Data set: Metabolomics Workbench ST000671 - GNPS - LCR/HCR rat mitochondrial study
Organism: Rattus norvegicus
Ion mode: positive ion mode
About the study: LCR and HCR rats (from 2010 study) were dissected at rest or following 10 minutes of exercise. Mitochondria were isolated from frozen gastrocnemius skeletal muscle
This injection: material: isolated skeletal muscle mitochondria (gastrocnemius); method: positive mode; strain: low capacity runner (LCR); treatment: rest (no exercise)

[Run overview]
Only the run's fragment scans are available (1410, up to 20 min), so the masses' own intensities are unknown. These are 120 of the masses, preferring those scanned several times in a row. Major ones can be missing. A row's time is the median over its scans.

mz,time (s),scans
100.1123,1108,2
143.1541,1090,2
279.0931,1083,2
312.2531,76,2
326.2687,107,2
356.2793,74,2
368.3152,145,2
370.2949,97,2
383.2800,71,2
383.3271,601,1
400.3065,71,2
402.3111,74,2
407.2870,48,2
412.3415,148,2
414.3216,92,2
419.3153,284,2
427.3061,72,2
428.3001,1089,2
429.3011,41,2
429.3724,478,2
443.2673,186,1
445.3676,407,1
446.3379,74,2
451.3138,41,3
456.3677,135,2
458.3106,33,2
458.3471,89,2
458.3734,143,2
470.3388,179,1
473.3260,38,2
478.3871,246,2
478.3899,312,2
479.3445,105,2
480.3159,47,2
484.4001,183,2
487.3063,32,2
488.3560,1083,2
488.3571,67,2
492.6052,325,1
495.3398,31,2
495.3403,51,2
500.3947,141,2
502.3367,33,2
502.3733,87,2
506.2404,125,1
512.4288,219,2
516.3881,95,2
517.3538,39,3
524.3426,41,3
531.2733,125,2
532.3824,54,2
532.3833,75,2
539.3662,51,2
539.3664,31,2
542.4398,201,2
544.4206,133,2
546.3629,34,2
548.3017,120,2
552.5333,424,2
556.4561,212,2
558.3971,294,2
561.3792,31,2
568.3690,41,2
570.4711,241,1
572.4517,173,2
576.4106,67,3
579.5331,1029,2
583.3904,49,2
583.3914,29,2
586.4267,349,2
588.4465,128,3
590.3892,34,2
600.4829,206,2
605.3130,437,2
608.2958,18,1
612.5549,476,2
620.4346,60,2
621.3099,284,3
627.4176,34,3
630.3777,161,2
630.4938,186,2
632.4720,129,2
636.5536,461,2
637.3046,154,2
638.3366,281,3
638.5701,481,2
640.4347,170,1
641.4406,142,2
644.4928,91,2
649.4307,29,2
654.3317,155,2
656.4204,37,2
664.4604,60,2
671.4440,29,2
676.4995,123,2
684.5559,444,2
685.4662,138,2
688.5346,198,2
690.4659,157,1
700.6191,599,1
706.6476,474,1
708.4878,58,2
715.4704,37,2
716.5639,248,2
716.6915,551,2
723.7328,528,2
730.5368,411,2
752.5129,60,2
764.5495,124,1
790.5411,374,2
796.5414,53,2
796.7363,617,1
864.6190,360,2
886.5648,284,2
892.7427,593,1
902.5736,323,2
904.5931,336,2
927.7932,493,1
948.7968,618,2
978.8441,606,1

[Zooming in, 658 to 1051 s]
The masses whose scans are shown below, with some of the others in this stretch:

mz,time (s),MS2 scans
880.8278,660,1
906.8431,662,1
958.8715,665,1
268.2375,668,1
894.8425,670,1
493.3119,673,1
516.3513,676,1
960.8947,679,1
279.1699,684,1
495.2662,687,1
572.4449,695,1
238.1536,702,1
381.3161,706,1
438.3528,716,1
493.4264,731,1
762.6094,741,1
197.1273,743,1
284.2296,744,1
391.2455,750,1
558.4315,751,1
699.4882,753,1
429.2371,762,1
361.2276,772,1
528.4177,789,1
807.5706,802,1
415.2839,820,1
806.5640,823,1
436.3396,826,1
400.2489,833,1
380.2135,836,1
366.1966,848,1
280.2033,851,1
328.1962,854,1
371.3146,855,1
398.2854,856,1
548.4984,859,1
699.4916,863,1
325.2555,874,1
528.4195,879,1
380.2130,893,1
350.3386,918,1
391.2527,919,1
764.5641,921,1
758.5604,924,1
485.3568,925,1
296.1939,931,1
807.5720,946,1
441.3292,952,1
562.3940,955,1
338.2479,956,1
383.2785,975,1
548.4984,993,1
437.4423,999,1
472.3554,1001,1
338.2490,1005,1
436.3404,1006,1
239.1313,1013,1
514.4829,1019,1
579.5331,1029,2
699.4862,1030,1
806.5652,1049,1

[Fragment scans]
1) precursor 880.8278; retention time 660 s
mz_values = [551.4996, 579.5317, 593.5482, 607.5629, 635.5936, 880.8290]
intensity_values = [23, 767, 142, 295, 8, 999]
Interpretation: Lipid: TG 52:0 (C55H106O6, [M+NH4]+).
Peaks:
- 880.8290 = C55H110NO6+ precursor
- 607.5629 = C39H75O4+
- 593.5482 = C38H73O4+
- 579.5317 = C37H71O4+

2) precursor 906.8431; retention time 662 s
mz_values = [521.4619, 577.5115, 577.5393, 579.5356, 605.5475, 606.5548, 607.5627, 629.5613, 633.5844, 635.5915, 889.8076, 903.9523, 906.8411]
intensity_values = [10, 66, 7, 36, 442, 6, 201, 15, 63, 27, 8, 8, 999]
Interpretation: [M+NH4]+ of TG 54:1, C57H108O6 (rule-based lipid annotation).
Peaks:
- 906.8411 = C57H112NO6+ precursor
- 633.5844 = C41H77O4+
- 607.5627 = C39H75O4+
- 605.5475 = C39H73O4+
- 579.5356 = C37H71O4+

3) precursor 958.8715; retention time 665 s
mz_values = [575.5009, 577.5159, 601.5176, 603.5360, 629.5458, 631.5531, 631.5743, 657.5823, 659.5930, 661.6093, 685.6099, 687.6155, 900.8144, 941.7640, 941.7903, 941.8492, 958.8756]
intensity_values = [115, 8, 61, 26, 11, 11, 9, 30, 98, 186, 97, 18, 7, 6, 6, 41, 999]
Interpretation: Level 3: TG 58:3 | C61H112O6 | [M+NH4]+.
Peaks:
- 958.8756 = C61H116NO6+ precursor
- 941.8492 = C61H113O6+ (loss of NH3)
- 685.6099 = C45H81O4+
- 661.6093 = C43H81O4+
- 659.5930 = C43H79O4+
- 657.5823 = C43H77O4+
- 629.5458 = C41H73O4+
- 603.5360 = C39H71O4+
- 601.5176 = C39H69O4+
- 577.5159 = C37H69O4+
- 575.5009 = C37H67O4+

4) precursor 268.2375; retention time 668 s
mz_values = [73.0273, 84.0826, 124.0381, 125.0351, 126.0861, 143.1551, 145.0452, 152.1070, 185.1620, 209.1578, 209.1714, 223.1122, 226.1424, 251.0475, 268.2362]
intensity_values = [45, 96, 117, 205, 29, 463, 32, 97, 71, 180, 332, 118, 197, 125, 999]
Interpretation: Small ions: 143.1551 C8H19N2+.

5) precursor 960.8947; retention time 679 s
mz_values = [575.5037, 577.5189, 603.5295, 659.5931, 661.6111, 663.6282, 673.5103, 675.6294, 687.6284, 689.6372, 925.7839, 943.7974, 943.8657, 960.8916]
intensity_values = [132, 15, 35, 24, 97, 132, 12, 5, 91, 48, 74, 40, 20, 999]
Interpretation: Lipid: TG 58:2 (C61H114O6, [M+NH4]+).
Peaks:
- 960.8916 = C61H118NO6+ precursor
- 943.8657 = C61H115O6+ (loss of NH3)
- 687.6284 = C45H83O4+
- 675.6294 = C44H83O4+
- 663.6282 = C43H83O4+
- 661.6111 = C43H81O4+
- 659.5931 = C43H79O4+
- 603.5295 = C39H71O4+
- 577.5189 = C37H69O4+
- 575.5037 = C37H67O4+

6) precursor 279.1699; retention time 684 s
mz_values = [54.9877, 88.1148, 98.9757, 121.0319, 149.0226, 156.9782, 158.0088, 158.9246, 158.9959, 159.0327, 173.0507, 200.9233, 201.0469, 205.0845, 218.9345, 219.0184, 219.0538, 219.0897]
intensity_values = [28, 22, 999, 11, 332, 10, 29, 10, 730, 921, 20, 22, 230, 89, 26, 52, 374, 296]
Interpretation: Tentative composition C15H23N2O3+. The call may need more than this one scan. Much of the strong signal is not assigned to this ion.

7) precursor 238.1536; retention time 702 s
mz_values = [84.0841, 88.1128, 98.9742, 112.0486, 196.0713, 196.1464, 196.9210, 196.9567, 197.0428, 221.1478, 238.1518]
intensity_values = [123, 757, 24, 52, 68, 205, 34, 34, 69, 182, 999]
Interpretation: Small ions: 88.1128 C5H14N+. Candidate ion formulas, none certain: C12H20N3O2+ 0.13.

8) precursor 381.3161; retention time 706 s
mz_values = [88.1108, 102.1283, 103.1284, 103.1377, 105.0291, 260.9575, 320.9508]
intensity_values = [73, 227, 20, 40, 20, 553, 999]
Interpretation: Small ions: 102.1283 C6H16N+, 88.1108 C5H14N+.

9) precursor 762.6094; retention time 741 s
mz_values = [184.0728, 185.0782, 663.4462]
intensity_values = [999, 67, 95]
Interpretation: Probably SM 36:2;O3, C41H81N2O7P, as [M+NH4]+. Estimated probability 0.74.

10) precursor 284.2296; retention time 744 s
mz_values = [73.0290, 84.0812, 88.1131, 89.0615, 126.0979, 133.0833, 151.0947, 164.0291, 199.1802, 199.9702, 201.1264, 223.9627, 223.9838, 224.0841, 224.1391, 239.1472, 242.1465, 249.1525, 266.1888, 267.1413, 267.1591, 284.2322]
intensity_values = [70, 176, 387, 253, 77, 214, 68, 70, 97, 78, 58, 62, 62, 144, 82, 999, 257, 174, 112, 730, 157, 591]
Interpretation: Small ions: 88.1131 C5H14N+, 84.0812 C5H10N+, 73.0290 C3H5O2+. Commonly read as 84.0812 (lysine or pipecolate immonium), though other structures fit.

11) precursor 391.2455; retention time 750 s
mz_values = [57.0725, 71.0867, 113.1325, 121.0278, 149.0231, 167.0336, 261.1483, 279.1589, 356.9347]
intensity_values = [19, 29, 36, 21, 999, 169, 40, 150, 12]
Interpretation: Candidate ion formulas, none certain: C23H35O5+ 0.56. The first would be C23H34O5 as [M+H]+. Assuming C23H35O5+: peaks explained: 279.1589 C16H23O4+, 167.0336 C8H7O4+, 149.0231 C8H5O3+.

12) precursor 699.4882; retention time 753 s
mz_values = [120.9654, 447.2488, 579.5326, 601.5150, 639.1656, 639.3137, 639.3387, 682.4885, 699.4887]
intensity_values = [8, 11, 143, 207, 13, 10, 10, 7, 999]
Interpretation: Ion C37H73NaO8P+, likely [M+Na]+ of C37H73O8P; structure open. Estimated probability 0.82. Likely class: Glycerophospholipids. This scan alone may not settle the call.
Peaks:
- 699.4887 = C37H73NaO8P+ precursor
- 601.5150 = C37H70NaO4+ (loss of H3PO4)
- 579.5326 = C35H72NaO4+ (loss of C2HO4P)

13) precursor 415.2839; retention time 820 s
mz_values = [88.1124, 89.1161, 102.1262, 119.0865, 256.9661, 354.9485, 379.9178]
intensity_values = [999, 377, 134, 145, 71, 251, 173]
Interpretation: Small ions: 119.0865 C9H11+, 88.1124 C5H14N+.

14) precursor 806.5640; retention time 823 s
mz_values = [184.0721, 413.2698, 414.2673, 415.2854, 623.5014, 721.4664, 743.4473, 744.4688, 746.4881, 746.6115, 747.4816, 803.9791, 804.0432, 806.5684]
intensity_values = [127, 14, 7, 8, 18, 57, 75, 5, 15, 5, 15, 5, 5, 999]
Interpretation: Level 3: PC 38:6 | C46H80NO8P | [M+H]+.
Peaks:
- 806.5684 = C46H81NO8P+ precursor
- 746.4881 = C43H71O8P+•
- 721.4664 = C40H68NO8P+•
- 415.2854 = C26H39O4+
- 413.2698 = C26H37O4+
- 184.0721 = C5H15NO4P+

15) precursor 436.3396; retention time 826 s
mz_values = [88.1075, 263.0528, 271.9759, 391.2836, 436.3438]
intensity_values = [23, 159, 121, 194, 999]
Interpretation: Tentative composition C26H46NO4+.

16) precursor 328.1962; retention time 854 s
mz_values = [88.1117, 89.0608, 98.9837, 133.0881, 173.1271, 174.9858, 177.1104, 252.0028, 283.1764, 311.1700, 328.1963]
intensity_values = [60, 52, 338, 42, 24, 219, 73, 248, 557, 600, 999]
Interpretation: [M+NH4]+ of C13H26O8; a weak lead is O=COCCOCCOCCOCCOCCOCCO or something close to it. Estimated probability 0.52.
Candidates for C13H26O8 [M+NH4]+, with the chance of each:
- O=COCCOCCOCCOCCOCCOCCO (0.40)
- something else (0.60)
Peaks:
- 328.1963 = C13H30NO8+ precursor
- 311.1700 = C13H27O8+ (loss of NH3)
- 283.1764 = C12H27O7+ (loss of CH3NO)
- 89.0608 = C4H9O2+

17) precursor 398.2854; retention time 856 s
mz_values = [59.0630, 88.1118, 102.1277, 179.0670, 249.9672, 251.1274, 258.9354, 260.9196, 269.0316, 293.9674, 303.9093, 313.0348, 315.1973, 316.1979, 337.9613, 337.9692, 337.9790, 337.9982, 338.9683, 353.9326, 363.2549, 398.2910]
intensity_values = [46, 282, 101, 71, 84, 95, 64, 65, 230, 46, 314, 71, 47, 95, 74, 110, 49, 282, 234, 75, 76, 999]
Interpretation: Small ions: 102.1277 C6H16N+, 88.1118 C5H14N+.

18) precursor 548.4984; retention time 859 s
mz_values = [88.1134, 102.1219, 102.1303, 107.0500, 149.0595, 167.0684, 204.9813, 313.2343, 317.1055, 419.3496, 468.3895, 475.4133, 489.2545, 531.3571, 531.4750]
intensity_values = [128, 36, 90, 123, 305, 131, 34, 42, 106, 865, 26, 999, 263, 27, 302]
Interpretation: Likely Irganox 1076, CCCCCCCCCCCCCCCCCCOC(=O)CCc1cc(C(C)(C)C)c(O)c(C(C)(C)C)c1 or a close isomer (C35H62O3, [M+NH4]+). Estimated probability 0.85. Likely class: Fatty Acyls.
Candidates for C35H62O3 [M+NH4]+, with the chance of each:
- Irganox 1076, CCCCCCCCCCCCCCCCCCOC(=O)CCc1cc(C(C)(C)C)c(O)c(C(C)(C)C)c1 (0.37)
- octadecyl 3-(2,3-ditert-butyl-4-hydroxyphenyl)propanoate, CCCCCCCCCCCCCCCCCCOC(=O)CCc1ccc(O)c(C(C)(C)C)c1C(C)(C)C (0.03)
- something else (0.60)
Peaks:
- 531.4750 = C35H63O3+ (loss of NH3)
- 475.4133 = C31H55O3+ (loss of C4H11N)
- 419.3496 = C27H47O3+ (loss of C8H19N)
- 149.0595 = C9H9O2+
- 107.0500 = C7H7O+

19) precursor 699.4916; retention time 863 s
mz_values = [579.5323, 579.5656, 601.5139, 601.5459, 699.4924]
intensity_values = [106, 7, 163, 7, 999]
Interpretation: Ion C37H73NaO8P+, likely [M+Na]+ of C37H73O8P; structure open. This scan alone may not settle the call. Estimated probability 0.78.
Peaks:
- 699.4924 = C37H73NaO8P+ precursor
- 601.5139 = C37H70NaO4+ (loss of H3PO4)
- 579.5323 = C35H72NaO4+ (loss of C2HO4P)

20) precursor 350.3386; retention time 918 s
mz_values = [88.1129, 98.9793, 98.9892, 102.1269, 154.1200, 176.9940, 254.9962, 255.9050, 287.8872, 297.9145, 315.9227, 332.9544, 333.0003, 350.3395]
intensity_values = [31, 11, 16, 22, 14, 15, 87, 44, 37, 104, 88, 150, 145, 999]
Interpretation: Small ions: 102.1269 C6H16N+, 88.1129 C5H14N+.

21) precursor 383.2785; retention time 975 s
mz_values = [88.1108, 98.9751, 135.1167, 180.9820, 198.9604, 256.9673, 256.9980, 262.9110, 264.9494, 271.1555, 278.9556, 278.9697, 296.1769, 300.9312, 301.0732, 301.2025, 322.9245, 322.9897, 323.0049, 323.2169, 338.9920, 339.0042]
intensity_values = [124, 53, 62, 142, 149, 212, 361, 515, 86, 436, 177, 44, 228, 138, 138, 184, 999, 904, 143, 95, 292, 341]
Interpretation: Small ions: 135.1167 C10H15+, 88.1108 C5H14N+.

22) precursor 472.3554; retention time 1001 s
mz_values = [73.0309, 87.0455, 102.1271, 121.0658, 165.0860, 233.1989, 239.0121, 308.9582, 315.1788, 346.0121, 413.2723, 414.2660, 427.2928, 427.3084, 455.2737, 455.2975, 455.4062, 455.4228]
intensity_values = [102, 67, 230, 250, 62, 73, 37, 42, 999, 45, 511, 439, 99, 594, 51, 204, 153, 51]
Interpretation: Small ions: 121.0658 C8H9O+, 102.1271 C6H16N+.

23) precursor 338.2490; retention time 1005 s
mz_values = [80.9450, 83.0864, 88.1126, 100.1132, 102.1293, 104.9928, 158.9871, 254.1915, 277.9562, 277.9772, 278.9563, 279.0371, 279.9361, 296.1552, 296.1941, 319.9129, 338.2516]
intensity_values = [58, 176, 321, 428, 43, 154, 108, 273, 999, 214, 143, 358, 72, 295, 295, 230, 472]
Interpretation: Small ions: 100.1132 C6H14N+, 88.1126 C5H14N+, 83.0864 C6H11+.

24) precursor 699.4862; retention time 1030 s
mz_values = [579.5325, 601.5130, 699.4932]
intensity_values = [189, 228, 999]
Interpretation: Ion C37H73NaO8P+, likely [M+Na]+ of C37H73O8P; structure open. Estimated probability 0.99. Likely class: Glycerophospholipids.
Peaks:
- 699.4932 = C37H73NaO8P+ precursor
- 601.5130 = C37H70NaO4+ (loss of H3PO4)
- 579.5325 = C35H72NaO4+ (loss of C2HO4P)

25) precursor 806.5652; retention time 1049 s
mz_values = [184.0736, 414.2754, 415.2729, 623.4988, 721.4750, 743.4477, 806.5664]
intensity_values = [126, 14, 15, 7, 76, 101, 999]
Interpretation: phosphatidylcholine; PC 38:6; C46H80NO8P; [M+H]+.
Peaks:
- 806.5664 = C46H81NO8P+ precursor
- 721.4750 = C41H70O8P+ (loss of C5H11N)
- 414.2754 = C22H41NO4P+
- 184.0736 = C5H15NO4P+

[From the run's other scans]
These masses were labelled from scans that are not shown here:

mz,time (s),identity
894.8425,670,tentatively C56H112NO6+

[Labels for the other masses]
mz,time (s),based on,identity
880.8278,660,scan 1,"TG 52:0, C55H106O6 [M+NH4]+"
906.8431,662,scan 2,"TG 54:1, C57H108O6 [M+NH4]+"
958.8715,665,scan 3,"TG 58:3, C61H112O6 [M+NH4]+"
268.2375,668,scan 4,unknown
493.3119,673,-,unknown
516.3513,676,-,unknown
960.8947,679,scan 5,"TG 58:2, C61H114O6 [M+NH4]+"
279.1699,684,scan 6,tentatively C15H23N2O3+ (the spectrum may be mixed)
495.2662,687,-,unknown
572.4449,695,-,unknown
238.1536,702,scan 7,unknown
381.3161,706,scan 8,unknown
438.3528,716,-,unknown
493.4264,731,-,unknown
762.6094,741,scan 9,"likely SM 36:2;O3, C41H81N2O7P [M+NH4]+"
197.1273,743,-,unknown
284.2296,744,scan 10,unknown
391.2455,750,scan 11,unknown
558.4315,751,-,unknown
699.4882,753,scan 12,probably C37H73O8P [M+Na]+
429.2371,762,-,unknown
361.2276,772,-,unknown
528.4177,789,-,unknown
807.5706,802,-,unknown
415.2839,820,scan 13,unknown
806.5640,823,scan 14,"PC 38:6, C46H80NO8P [M+H]+"
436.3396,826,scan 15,tentatively C26H46NO4+
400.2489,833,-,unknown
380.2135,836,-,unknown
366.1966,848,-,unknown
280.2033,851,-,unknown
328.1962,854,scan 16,"tentatively O=COCCOCCOCCOCCOCCOCCO or an isomer, C13H26O8 [M+NH4]+, usually a lab contaminant"
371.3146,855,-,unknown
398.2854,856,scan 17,unknown
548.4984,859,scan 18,"likely Irganox 1076 or an isomer, C35H62O3 [M+NH4]+, usually a lab contaminant"
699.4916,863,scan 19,probably C37H73O8P [M+Na]+
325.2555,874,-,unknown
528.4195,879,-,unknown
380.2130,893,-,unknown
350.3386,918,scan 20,unknown
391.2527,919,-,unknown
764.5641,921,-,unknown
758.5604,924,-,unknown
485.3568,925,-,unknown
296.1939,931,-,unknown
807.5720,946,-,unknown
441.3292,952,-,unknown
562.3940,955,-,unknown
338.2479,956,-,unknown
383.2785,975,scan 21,unknown
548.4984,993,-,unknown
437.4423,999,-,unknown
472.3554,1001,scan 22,unknown
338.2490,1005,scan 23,unknown
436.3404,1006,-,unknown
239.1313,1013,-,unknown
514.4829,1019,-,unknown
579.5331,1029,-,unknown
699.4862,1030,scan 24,probably C37H73O8P [M+Na]+
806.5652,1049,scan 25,"PC 38:6, C46H80NO8P [M+H]+"